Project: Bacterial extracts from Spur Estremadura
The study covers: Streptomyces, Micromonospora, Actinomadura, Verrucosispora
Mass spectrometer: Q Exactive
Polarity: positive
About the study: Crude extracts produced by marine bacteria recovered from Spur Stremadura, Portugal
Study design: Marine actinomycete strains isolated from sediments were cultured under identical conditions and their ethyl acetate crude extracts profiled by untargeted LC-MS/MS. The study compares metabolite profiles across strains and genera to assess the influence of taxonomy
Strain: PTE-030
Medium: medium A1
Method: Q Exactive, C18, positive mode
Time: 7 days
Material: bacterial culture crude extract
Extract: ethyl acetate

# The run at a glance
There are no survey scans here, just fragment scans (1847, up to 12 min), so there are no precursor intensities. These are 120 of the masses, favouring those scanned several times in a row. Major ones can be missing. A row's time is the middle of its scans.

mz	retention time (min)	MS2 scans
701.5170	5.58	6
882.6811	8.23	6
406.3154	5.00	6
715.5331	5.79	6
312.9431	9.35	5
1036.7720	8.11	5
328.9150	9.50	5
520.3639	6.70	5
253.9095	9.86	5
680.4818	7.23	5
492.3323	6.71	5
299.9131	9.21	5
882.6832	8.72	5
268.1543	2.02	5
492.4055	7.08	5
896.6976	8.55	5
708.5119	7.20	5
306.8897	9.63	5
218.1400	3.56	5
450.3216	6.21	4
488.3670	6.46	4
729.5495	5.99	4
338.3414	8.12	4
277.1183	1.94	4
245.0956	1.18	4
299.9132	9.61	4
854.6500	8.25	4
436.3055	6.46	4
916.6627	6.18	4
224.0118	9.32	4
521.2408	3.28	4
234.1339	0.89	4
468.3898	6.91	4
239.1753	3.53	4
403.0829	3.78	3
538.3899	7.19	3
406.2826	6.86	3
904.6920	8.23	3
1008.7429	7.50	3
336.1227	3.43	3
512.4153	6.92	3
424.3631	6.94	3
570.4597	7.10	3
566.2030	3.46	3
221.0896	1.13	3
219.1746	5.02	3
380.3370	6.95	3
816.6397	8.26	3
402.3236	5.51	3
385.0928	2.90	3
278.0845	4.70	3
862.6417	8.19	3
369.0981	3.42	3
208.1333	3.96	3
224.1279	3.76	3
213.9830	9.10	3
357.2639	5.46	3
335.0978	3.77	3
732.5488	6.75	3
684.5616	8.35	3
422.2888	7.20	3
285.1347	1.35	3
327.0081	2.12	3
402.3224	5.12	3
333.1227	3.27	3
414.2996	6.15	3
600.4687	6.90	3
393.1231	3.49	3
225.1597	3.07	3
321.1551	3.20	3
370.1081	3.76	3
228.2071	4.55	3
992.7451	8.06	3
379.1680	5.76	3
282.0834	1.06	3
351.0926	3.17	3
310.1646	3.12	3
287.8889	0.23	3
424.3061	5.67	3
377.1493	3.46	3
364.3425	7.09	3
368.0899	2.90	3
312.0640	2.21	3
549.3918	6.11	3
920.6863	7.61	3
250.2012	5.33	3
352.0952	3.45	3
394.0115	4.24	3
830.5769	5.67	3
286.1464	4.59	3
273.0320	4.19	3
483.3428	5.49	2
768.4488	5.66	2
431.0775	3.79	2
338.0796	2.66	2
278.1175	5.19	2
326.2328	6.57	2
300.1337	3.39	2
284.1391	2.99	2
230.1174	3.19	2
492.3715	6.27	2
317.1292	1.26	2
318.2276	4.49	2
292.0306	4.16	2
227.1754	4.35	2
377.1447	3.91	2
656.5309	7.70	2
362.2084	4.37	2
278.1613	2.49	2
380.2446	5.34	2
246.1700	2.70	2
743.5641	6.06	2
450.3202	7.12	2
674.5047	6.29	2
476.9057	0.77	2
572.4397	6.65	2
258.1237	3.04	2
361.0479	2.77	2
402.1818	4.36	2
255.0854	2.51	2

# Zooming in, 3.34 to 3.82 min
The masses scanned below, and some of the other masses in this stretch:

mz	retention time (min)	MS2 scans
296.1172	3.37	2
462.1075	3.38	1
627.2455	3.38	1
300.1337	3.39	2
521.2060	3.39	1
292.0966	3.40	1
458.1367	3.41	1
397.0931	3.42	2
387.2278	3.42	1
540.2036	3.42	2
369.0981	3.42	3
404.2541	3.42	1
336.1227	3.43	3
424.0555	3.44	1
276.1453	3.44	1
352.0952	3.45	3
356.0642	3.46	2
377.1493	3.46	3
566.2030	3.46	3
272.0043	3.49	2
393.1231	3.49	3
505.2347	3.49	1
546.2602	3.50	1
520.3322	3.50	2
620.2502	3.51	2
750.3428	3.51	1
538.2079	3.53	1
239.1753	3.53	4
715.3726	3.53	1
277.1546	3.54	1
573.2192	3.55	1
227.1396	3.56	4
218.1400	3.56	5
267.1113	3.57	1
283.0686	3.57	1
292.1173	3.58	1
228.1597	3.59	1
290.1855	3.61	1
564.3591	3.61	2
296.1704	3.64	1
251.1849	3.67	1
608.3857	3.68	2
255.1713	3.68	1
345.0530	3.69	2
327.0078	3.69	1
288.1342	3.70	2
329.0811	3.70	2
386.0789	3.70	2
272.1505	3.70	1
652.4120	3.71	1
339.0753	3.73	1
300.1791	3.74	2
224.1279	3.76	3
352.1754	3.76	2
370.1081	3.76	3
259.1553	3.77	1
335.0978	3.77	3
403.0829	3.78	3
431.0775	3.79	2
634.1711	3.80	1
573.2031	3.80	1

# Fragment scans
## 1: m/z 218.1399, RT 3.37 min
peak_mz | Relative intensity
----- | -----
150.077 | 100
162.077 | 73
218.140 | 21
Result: Tentatively 9-methyl-N-(3-methylbut-2-enyl)purin-6-amine, CC(C)=CCNc1ncnc2c1ncn2C (C11H15N5, [M+H]+). Confidence 0.51.
Peak assignments:
- 150.077 C6H8N5+ (loss of C5H8)
- 162.077 C7H8N5+ (loss of C4H8)
- 218.140 C11H16N5+ (precursor)
Ranked candidates for C11H15N5 [M+H]+:
- 9-methyl-N-(3-methylbut-2-enyl)purin-6-amine, CC(C)=CCNc1ncnc2c1ncn2C, p=0.51
- CC(C)=CCNc1ncnc2c1cnn2C, p=0.07
- 7-methyl-N-(3-methylbut-2-enyl)purin-6-amine, CC(C)=CCNc1ncnc2ncn(C)c12, p=0.07
- not listed, p=0.35

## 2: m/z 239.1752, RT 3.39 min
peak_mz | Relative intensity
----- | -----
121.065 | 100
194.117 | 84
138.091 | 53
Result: Ion C13H23N2O2+, likely [M+NH4]+ of C13H19NO2; structure open. Confidence 0.87. Likely class: Phenols.
Peak assignments:
- 121.065 C8H9O+
- 138.091 C8H12NO+
- 194.117 C11H16NO2+ (loss of C2H7N)
Ranked candidates for C13H19NO2 [M+NH4]+:
- CCC(C)C(=O)NCCc1ccc(O)cc1, p=0.13
- C5:0 Tyramine, CCCCC(=O)NCCc1ccc(O)cc1, p=0.08
- N-[2-(4-hydroxyphenyl)ethyl]-3-methylbutanamide, CC(C)CC(=O)NCCc1ccc(O)cc1, p=0.06
- not listed, p=0.73

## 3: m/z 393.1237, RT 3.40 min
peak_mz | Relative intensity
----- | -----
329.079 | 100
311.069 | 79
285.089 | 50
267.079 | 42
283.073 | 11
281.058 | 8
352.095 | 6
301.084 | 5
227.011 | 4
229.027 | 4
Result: Probably not a sample metabolite as such: iron adduct ion, FeC18H27NO5+. Confidence 0.68.

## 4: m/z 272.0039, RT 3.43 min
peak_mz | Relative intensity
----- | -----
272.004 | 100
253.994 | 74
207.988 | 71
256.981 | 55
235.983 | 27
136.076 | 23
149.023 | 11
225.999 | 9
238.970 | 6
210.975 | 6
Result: Ranked ion formulas (unconfirmed): C10H10NO4S2+ 0.78. Top candidate: [M+H]+ of C10H9NO4S2. Assuming C10H10NO4S2+: assigned product ions: 253.994 C10H8NO3S2+, 235.983 C10H6NO2S2+, 225.999 C9H8NO2S2+, 207.988 C9H6NOS2+, 149.023 C8H5O3+, 136.076 C8H10NO+. Precursor loses H2O to 253.994, 2 H2O to 235.983, CH2O2 to 225.999, CH2O2 + H2O to 207.988.

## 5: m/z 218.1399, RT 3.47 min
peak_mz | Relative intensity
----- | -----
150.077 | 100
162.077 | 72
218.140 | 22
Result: Tentatively 9-methyl-N-(3-methylbut-2-enyl)purin-6-amine, CC(C)=CCNc1ncnc2c1ncn2C (C11H15N5, [M+H]+). Confidence 0.51.
Peak assignments:
- 150.077 C6H8N5+ (loss of C5H8)
- 162.077 C7H8N5+ (loss of C4H8)
- 218.140 C11H16N5+ (precursor)
Ranked candidates for C11H15N5 [M+H]+:
- 9-methyl-N-(3-methylbut-2-enyl)purin-6-amine, CC(C)=CCNc1ncnc2c1ncn2C, p=0.51
- CC(C)=CCNc1ncnc2c1cnn2C, p=0.07
- 7-methyl-N-(3-methylbut-2-enyl)purin-6-amine, CC(C)=CCNc1ncnc2ncn(C)c12, p=0.07
- not listed, p=0.35

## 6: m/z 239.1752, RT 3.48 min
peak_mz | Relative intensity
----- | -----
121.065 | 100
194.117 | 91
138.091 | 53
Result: Ion C13H23N2O2+, likely [M+NH4]+ of C13H19NO2; structure open. Confidence 0.87.
Peak assignments:
- 121.065 C8H9O+
- 138.091 C8H12NO+
- 194.117 C11H16NO2+ (loss of C2H7N)
Ranked candidates for C13H19NO2 [M+NH4]+:
- CCC(C)C(=O)NCCc1ccc(O)cc1, p=0.13
- C5:0 Tyramine, CCCCC(=O)NCCc1ccc(O)cc1, p=0.08
- N-[2-(4-hydroxyphenyl)ethyl]-3-methylbutanamide, CC(C)CC(=O)NCCc1ccc(O)cc1, p=0.06
- not listed, p=0.73

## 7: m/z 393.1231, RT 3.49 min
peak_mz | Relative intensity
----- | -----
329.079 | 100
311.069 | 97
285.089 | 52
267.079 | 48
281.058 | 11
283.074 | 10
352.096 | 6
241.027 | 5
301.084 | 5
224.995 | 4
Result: Probably not a sample metabolite as such: iron adduct ion, FeC18H27NO5+. Confidence 0.68.

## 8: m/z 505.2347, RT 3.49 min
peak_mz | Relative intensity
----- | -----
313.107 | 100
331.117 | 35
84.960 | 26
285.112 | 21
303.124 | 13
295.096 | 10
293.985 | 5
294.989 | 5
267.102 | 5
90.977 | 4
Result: Ranked ion formulas (unconfirmed): C29H33N2O6+ 0.09.

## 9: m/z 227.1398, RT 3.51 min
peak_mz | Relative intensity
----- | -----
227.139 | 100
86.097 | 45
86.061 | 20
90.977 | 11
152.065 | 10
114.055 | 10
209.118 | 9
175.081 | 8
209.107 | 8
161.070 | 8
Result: Tentatively cyclo(L-Leu-L-4-Hyp), CC(C)CC1NC(=O)C2CC(O)CN2C1=O or a related isomer (C11H18N2O3, [M+H]+). Confidence 0.51. Likely class: Carboxylic acids and derivatives.
Peak assignments:
- 86.061 C4H8NO+
- 86.097 C5H12N+
- 114.055 C5H8NO2+
- 161.070 C9H9N2O+
- 227.139 C11H19N2O3+ (precursor)

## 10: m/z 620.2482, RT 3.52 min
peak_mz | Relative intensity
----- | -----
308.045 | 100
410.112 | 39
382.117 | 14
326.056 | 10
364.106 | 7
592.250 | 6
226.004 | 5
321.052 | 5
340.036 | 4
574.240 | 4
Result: Ranked ion formulas (unconfirmed): C26H42N3O12S+ 0.09.

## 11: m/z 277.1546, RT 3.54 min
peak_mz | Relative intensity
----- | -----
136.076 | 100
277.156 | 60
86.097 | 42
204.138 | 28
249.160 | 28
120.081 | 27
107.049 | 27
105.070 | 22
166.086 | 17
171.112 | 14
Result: Composition C15H21N2O3+; not identified further. Confidence 1.00. Likely class: Carboxylic acids and derivatives.
Peak assignments:
- 86.097 C5H12N+
- 105.070 C8H9+
- 107.049 C7H7O+
- 120.081 C8H10N+
- 136.076 C8H10NO+
- 166.086 C9H12NO2+
- 171.112 C8H15N2O2+
- 204.138 C13H18NO+ (loss of C2H3NO2)
- 249.160 C14H21N2O2+ (loss of CO)
- 277.156 C15H21N2O3+ (precursor)

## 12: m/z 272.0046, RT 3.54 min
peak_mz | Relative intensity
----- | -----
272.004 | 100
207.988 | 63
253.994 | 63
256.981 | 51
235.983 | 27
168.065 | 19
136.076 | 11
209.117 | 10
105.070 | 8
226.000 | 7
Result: Ranked ion formulas (unconfirmed): C10H10NO4S2+ 0.86. Top candidate: [M+H]+ of C10H9NO4S2. Assuming C10H10NO4S2+: assigned ions: 253.994 C10H8NO3S2+, 235.983 C10H6NO2S2+, 226.000 C9H8NO2S2+, 207.988 C9H6NOS2+, 168.065 C8H10NO3+, 136.076 C8H10NO+, 105.070 C8H9+. Precursor loses H2O to 253.994, 2 H2O to 235.983, CH2O2 to 226.000, CH2O2 + H2O to 207.988.

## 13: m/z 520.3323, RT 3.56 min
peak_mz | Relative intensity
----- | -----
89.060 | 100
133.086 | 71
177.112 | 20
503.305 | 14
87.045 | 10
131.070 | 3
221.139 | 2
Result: Level 2: undecaethylene glycol | C22H46O12 | [M+NH4]+ | OCCOCCOCCOCCOCCOCCOCCOCCOCCOCCOCCO A positional isomer or stereoisomer could give the same spectrum.
Peak assignments:
- 87.045 C4H7O2+
- 89.060 C4H9O2+
- 131.070 C6H11O3+
- 133.086 C6H13O3+
- 177.112 C8H17O4+
- 221.139 C10H21O5+
- 503.305 C22H47O12+ (loss of NH3)

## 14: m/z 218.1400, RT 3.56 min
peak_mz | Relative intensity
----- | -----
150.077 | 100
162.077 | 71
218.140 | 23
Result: Tentatively 9-methyl-N-(3-methylbut-2-enyl)purin-6-amine, CC(C)=CCNc1ncnc2c1ncn2C (C11H15N5, [M+H]+). Confidence 0.51.
Peak assignments:
- 150.077 C6H8N5+ (loss of C5H8)
- 162.077 C7H8N5+ (loss of C4H8)
- 218.140 C11H16N5+ (precursor)
Ranked candidates for C11H15N5 [M+H]+:
- 9-methyl-N-(3-methylbut-2-enyl)purin-6-amine, CC(C)=CCNc1ncnc2c1ncn2C, p=0.51
- CC(C)=CCNc1ncnc2c1cnn2C, p=0.07
- 7-methyl-N-(3-methylbut-2-enyl)purin-6-amine, CC(C)=CCNc1ncnc2ncn(C)c12, p=0.07
- not listed, p=0.35

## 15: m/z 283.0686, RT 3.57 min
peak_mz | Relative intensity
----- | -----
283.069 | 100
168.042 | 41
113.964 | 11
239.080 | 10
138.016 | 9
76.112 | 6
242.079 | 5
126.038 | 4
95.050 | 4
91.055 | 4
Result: Ion C13H12N2NaO4+, likely [M+Na]+ of C13H12N2O4; structure open. Confidence 0.71.
Peak assignments:
- 91.055 C7H7+
- 95.050 C6H7O+
- 138.016 C4H5NNaO3+
- 168.042 C9H7NNaO+
- 239.080 C12H12N2NaO2+ (loss of CO2)
- 283.069 C13H12N2NaO4+ (precursor)

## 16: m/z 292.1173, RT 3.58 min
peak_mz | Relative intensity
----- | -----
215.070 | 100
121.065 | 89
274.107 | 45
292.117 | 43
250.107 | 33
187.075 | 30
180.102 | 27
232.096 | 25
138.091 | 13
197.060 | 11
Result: Composition C15H18NO5+; not identified further. Confidence 0.94.
Peak assignments:
- 121.065 C8H9O+
- 138.091 C8H12NO+
- 180.102 C10H14NO2+
- 187.075 C12H11O2+
- 197.060 C13H9O2+
- 215.070 C13H11O3+ (loss of C2H7NO2)
- 232.096 C13H14NO3+ (loss of C2H4O2)
- 250.107 C13H16NO4+ (loss of C2H2O)
- 274.107 C15H16NO4+ (loss of H2O)
- 292.117 C15H18NO5+ (precursor)

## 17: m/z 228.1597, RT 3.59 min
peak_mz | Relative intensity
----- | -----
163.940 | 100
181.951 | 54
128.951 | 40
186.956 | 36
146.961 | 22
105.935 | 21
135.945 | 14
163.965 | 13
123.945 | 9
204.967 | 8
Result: Best ion formula, uncertain: C12H22NO3+. This spectrum alone may not be enough to confirm it. Much of the strong signal is not assigned to this ion.

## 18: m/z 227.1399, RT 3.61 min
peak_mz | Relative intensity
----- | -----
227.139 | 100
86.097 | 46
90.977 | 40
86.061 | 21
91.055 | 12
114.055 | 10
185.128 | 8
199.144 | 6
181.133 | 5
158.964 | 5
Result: Tentatively cyclo(L-Leu-L-4-Hyp), CC(C)CC1NC(=O)C2CC(O)CN2C1=O or a related isomer (C11H18N2O3, [M+H]+). Confidence 0.54.
Peak assignments:
- 86.061 C4H8NO+
- 86.097 C5H12N+
- 91.055 C7H7+
- 114.055 C5H8NO2+
- 181.133 C10H17N2O+ (loss of CH2O2)
- 185.128 C9H17N2O2+ (loss of C2H2O)
- 199.144 C10H19N2O2+ (loss of CO)
- 227.139 C11H19N2O3+ (precursor)
Ranked candidates for C11H18N2O3 [M+H]+:
- cyclo(L-Leu-L-4-Hyp), CC(C)CC1NC(=O)C2CC(O)CN2C1=O, p=0.09
- CCC(C)C1NC(=O)C2CC(O)CN2C1=O, p=0.03
- not listed, p=0.88

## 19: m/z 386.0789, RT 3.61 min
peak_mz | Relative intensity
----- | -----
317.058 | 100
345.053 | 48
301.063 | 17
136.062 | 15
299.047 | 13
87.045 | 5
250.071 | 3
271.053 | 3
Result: Ranked ion formulas (unconfirmed): C20H17ClNO5+ 0.09.

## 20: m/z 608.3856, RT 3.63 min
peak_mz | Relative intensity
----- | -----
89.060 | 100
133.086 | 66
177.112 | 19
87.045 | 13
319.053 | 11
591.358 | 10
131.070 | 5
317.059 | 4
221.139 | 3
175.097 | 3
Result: Tentative: HO-PEG13-OH (C26H54O14, [M+NH4]+), OCCOCCOCCOCCOCCOCCOCCOCCOCCOCCOCCOCCOCCO, or a close isomer.
Peak assignments:
- 87.045 C4H7O2+
- 89.060 C4H9O2+
- 133.086 C6H13O3+
- 177.112 C8H17O4+
- 221.139 C10H21O5+

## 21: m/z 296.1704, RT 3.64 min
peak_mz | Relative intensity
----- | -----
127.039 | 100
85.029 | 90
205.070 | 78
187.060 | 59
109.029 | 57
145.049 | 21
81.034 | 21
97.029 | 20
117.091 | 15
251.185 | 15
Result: Ion C12H26NO7+, likely [M+NH4]+ of C12H22O7; structure open. Confidence 0.98.
Peak assignments:
- 81.034 C5H5O+
- 85.029 C4H5O2+
- 97.029 C5H5O2+
- 109.029 C6H5O2+
- 117.091 C6H13O2+
- 127.039 C6H7O3+
- 145.049 C6H9O4+
Ranked candidates for C12H22O7 [M+NH4]+:
- CCCCOC1OC(COC(C)=O)C(O)C(O)C1O (in silico), p=0.12
- not listed, p=0.88

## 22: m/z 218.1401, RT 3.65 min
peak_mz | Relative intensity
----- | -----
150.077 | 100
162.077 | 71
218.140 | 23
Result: Tentatively 9-methyl-N-(3-methylbut-2-enyl)purin-6-amine, CC(C)=CCNc1ncnc2c1ncn2C (C11H15N5, [M+H]+). Confidence 0.51.
Peak assignments:
- 150.077 C6H8N5+ (loss of C5H8)
- 162.077 C7H8N5+ (loss of C4H8)
- 218.140 C11H16N5+ (precursor)
Ranked candidates for C11H15N5 [M+H]+:
- 9-methyl-N-(3-methylbut-2-enyl)purin-6-amine, CC(C)=CCNc1ncnc2c1ncn2C, p=0.51
- CC(C)=CCNc1ncnc2c1cnn2C, p=0.07
- 7-methyl-N-(3-methylbut-2-enyl)purin-6-amine, CC(C)=CCNc1ncnc2ncn(C)c12, p=0.07
- not listed, p=0.35

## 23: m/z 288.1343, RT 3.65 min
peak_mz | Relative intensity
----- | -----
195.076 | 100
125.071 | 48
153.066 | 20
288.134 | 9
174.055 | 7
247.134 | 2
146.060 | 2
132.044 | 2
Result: Composition C15H18N3O3+; not identified further. Confidence 1.00.
Peak assignments:
- 125.071 C6H9N2O+
- 153.066 C7H9N2O2+
- 174.055 C10H8NO2+
- 195.076 C9H11N2O3+ (loss of C6H7N)
- 288.134 C15H18N3O3+ (precursor)

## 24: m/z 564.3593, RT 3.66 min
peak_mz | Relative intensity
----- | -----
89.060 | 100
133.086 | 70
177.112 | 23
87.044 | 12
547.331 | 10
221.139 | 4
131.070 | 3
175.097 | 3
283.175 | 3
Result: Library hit: dodecaethylene glycol; C24H50O13; [M+NH4]+; C(CO)OCCOCCOCCOCCOCCOCCOCCOCCOCCOCCOCCO.
Peak assignments:
- 87.044 C4H7O2+
- 89.060 C4H9O2+
- 131.070 C6H11O3+
- 133.086 C6H13O3+
- 175.097 C8H15O4+
- 177.112 C8H17O4+
- 221.139 C10H21O5+
- 547.331 C24H51O13+ (loss of NH3)

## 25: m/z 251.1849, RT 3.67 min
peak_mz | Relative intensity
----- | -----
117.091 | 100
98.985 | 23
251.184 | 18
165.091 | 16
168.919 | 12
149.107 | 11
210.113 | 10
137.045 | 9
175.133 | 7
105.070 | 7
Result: Ion C12H27O5+, likely [M+H]+ of C12H26O5; structure open. A better scan would help confirm this. Confidence 0.92.
Peak assignments:
- 105.070 C8H9+
- 117.091 C6H13O2+
- 137.045 C4H9O5+
- 175.133 C9H19O3+ (loss of C3H8O2)
- 251.184 C12H27O5+ (precursor)
Ranked candidates for C12H26O5 [M+H]+:
- CC(O)COC(C)COCC(C)OCC(C)O, p=0.11
- Tetrapropylene glycol, CC(O)COC(C)COC(C)COC(C)CO, p=0.09
- CC(O)COCC(C)OC(C)COCC(C)O, p=0.09
- not listed, p=0.71

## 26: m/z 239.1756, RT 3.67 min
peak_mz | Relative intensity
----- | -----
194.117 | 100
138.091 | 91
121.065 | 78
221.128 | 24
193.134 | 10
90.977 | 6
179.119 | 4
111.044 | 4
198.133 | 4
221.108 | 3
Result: Ion C13H23N2O2+, likely [M+NH4]+ of C13H19NO2; structure open. Confidence 0.85. Likely class: Phenols.
Peak assignments:
- 111.044 C6H7O2+
- 121.065 C8H9O+
- 138.091 C8H12NO+
- 179.119 C10H15N2O+ (loss of C3H8O)
- 193.134 C11H17N2O+ (loss of C2H6O)
- 194.117 C11H16NO2+ (loss of C2H7N)
Ranked candidates for C13H19NO2 [M+NH4]+:
- CCC(C)C(=O)NCCc1ccc(O)cc1, p=0.13
- C5:0 Tyramine, CCCCC(=O)NCCc1ccc(O)cc1, p=0.08
- N-[2-(4-hydroxyphenyl)ethyl]-3-methylbutanamide, CC(C)CC(=O)NCCc1ccc(O)cc1, p=0.06
- not listed, p=0.73

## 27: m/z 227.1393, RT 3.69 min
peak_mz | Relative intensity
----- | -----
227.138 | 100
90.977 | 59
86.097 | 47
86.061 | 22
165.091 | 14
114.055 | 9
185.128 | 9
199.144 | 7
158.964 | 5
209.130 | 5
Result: Ion C11H19N2O3+, likely [M+H]+ of C11H18N2O3; structure open. Confidence 0.91.
Peak assignments:
- 86.061 C4H8NO+
- 86.097 C5H12N+
- 114.055 C5H8NO2+
- 165.091 C10H13O2+ (loss of CH6N2O)
- 185.128 C9H17N2O2+ (loss of C2H2O)
- 199.144 C10H19N2O2+ (loss of CO)
- 227.138 C11H19N2O3+ (precursor)
Ranked candidates for C11H18N2O3 [M+H]+:
- cyclo(L-Leu-L-4-Hyp), CC(C)CC1NC(=O)C2CC(O)CN2C1=O, p=0.09
- CCC(C)C1NC(=O)C2CC(O)CN2C1=O, p=0.08
- CC(C)CC1NC(=O)C2C(O)CCN2C1=O, p=0.07
- CC(C)CC1N=C(O)C2CCC(O)N2C1=O, p=0.03
- not listed, p=0.73

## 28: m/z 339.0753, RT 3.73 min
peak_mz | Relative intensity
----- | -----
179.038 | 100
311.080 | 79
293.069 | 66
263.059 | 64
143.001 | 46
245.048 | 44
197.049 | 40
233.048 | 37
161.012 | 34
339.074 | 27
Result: Ranked ion formulas (unconfirmed): C13H15N4O5S+ 0.66. Top candidate: [M+H]+ of C13H14N4O5S. Assuming C13H15N4O5S+: peaks explained: 311.080 C12H15N4O4S+, 293.069 C12H13N4O3S+, 263.059 C11H11N4O2S+. Precursor loses CO to 311.080, CH2O2 to 293.069.

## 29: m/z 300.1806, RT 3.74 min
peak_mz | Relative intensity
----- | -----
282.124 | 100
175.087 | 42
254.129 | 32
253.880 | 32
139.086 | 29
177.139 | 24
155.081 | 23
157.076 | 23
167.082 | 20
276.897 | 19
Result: Best ion formula, uncertain: C15H26NO5+. A better scan would help confirm this. Much of the strong signal is not assigned to this ion.

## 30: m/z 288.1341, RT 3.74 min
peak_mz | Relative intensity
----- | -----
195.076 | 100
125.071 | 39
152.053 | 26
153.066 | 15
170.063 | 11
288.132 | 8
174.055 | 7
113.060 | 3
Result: Composition C15H18N3O3+; not identified further. Confidence 1.00.
Peak assignments:
- 125.071 C6H9N2O+
- 153.066 C7H9N2O2+
- 174.055 C10H8NO2+
- 195.076 C9H11N2O3+ (loss of C6H7N)
- 288.132 C15H18N3O3+ (precursor)

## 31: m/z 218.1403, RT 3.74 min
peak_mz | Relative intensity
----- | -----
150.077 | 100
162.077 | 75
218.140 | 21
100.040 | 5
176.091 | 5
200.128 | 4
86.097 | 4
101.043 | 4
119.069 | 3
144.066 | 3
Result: Ion C11H16N5+, likely [M+H]+ of C11H15N5; structure open. A better scan would help confirm this. Confidence 0.90.
Peak assignments:
- 86.097 C5H12N+
- 150.077 C6H8N5+ (loss of C5H8)
- 162.077 C7H8N5+ (loss of C4H8)
- 218.140 C11H16N5+ (precursor)
Ranked candidates for C11H15N5 [M+H]+:
- 9-methyl-N-(3-methylbut-2-enyl)purin-6-amine, CC(C)=CCNc1ncnc2c1ncn2C, p=0.21
- N-methyl-N-(3-methylbut-2-enyl)-7H-purin-6-amine, CC(C)=CCN(C)c1ncnc2nc[nH]c12, p=0.09
- CC(C)=CCNc1ncnc2c1cnn2C, p=0.07
- 7-methyl-N-(3-methylbut-2-enyl)purin-6-amine, CC(C)=CCNc1ncnc2ncn(C)c12, p=0.06
- not listed, p=0.57

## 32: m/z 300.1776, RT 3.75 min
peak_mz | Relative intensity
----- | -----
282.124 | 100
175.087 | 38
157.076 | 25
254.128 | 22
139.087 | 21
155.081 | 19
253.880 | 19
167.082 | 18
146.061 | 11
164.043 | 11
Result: Fragments with one fitting formula: 139.087 C7H11N2O+.

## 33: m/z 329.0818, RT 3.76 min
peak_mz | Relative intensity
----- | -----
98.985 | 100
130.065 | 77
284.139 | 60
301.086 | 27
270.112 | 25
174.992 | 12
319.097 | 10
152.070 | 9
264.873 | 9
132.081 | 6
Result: Fragments with one fitting formula: 132.081 C9H10N+, 130.065 C9H8N+.

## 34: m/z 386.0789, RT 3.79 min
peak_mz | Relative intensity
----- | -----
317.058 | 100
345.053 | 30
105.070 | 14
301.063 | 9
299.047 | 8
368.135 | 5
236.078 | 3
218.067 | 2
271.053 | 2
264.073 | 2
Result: Level 4: C16H14F3N3O3S | [M+H]+.
Peak assignments:
- 299.047 C13H10F3N2OS+ (loss of C3H5NO2)
- 317.058 C13H12F3N2O2S+ (loss of C3H3NO)
- 345.053 C14H12F3N2O3S+ (loss of C2H3N)

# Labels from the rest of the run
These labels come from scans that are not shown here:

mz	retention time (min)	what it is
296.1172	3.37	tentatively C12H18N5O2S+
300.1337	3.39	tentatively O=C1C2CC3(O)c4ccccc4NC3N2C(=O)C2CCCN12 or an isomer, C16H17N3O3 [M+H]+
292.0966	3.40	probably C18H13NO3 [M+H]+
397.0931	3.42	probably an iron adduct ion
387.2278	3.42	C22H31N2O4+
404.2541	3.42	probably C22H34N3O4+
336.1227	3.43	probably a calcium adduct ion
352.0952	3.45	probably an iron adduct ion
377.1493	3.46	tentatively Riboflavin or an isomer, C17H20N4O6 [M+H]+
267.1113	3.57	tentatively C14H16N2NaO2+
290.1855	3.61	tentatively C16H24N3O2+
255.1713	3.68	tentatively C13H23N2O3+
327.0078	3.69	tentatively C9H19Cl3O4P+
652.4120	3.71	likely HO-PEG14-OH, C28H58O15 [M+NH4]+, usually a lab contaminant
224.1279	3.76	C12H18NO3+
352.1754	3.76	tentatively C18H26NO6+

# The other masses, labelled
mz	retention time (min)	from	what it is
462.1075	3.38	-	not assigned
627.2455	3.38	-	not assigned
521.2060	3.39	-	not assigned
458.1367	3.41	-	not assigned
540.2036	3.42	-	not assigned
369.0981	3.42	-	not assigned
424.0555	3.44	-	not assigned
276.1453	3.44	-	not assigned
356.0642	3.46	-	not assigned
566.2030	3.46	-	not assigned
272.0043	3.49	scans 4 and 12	not assigned
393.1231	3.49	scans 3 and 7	probably an iron adduct ion
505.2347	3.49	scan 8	not assigned
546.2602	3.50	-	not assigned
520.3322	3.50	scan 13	putatively undecaethylene glycol, C22H46O12 [M+NH4]+, usually a lab contaminant
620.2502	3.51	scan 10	not assigned
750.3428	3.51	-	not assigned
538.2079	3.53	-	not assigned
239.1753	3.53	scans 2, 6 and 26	probably C13H19NO2 [M+NH4]+
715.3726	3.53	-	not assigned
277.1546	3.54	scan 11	C15H21N2O3+
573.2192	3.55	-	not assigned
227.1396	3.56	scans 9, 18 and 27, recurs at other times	tentatively cyclo(L-Leu-L-4-Hyp) or an isomer, C11H18N2O3 [M+H]+ (perhaps background, or a peak's tail)
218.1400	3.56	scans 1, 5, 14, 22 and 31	tentatively 9-methyl-N-(3-methylbut-2-enyl)purin-6-amine, C11H15N5 [M+H]+
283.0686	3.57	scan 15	probably C13H12N2O4 [M+Na]+
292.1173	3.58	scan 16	C15H18NO5+
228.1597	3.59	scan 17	tentatively C12H22NO3+ (the spectrum may be mixed)
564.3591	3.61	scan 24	putatively dodecaethylene glycol, C24H50O13 [M+NH4]+, usually a lab contaminant
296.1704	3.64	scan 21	probably C12H22O7 [M+NH4]+
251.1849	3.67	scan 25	probably C12H26O5 [M+H]+
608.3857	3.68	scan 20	tentatively HO-PEG13-OH or an isomer, C26H54O14 [M+NH4]+, usually a lab contaminant
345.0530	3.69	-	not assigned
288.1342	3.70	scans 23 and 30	C15H18N3O3+
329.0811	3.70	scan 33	not assigned
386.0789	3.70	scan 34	probably C16H14F3N3O3S [M+H]+
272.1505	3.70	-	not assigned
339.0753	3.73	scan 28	not assigned
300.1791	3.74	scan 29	tentatively C15H26NO5+ (the spectrum may be mixed)
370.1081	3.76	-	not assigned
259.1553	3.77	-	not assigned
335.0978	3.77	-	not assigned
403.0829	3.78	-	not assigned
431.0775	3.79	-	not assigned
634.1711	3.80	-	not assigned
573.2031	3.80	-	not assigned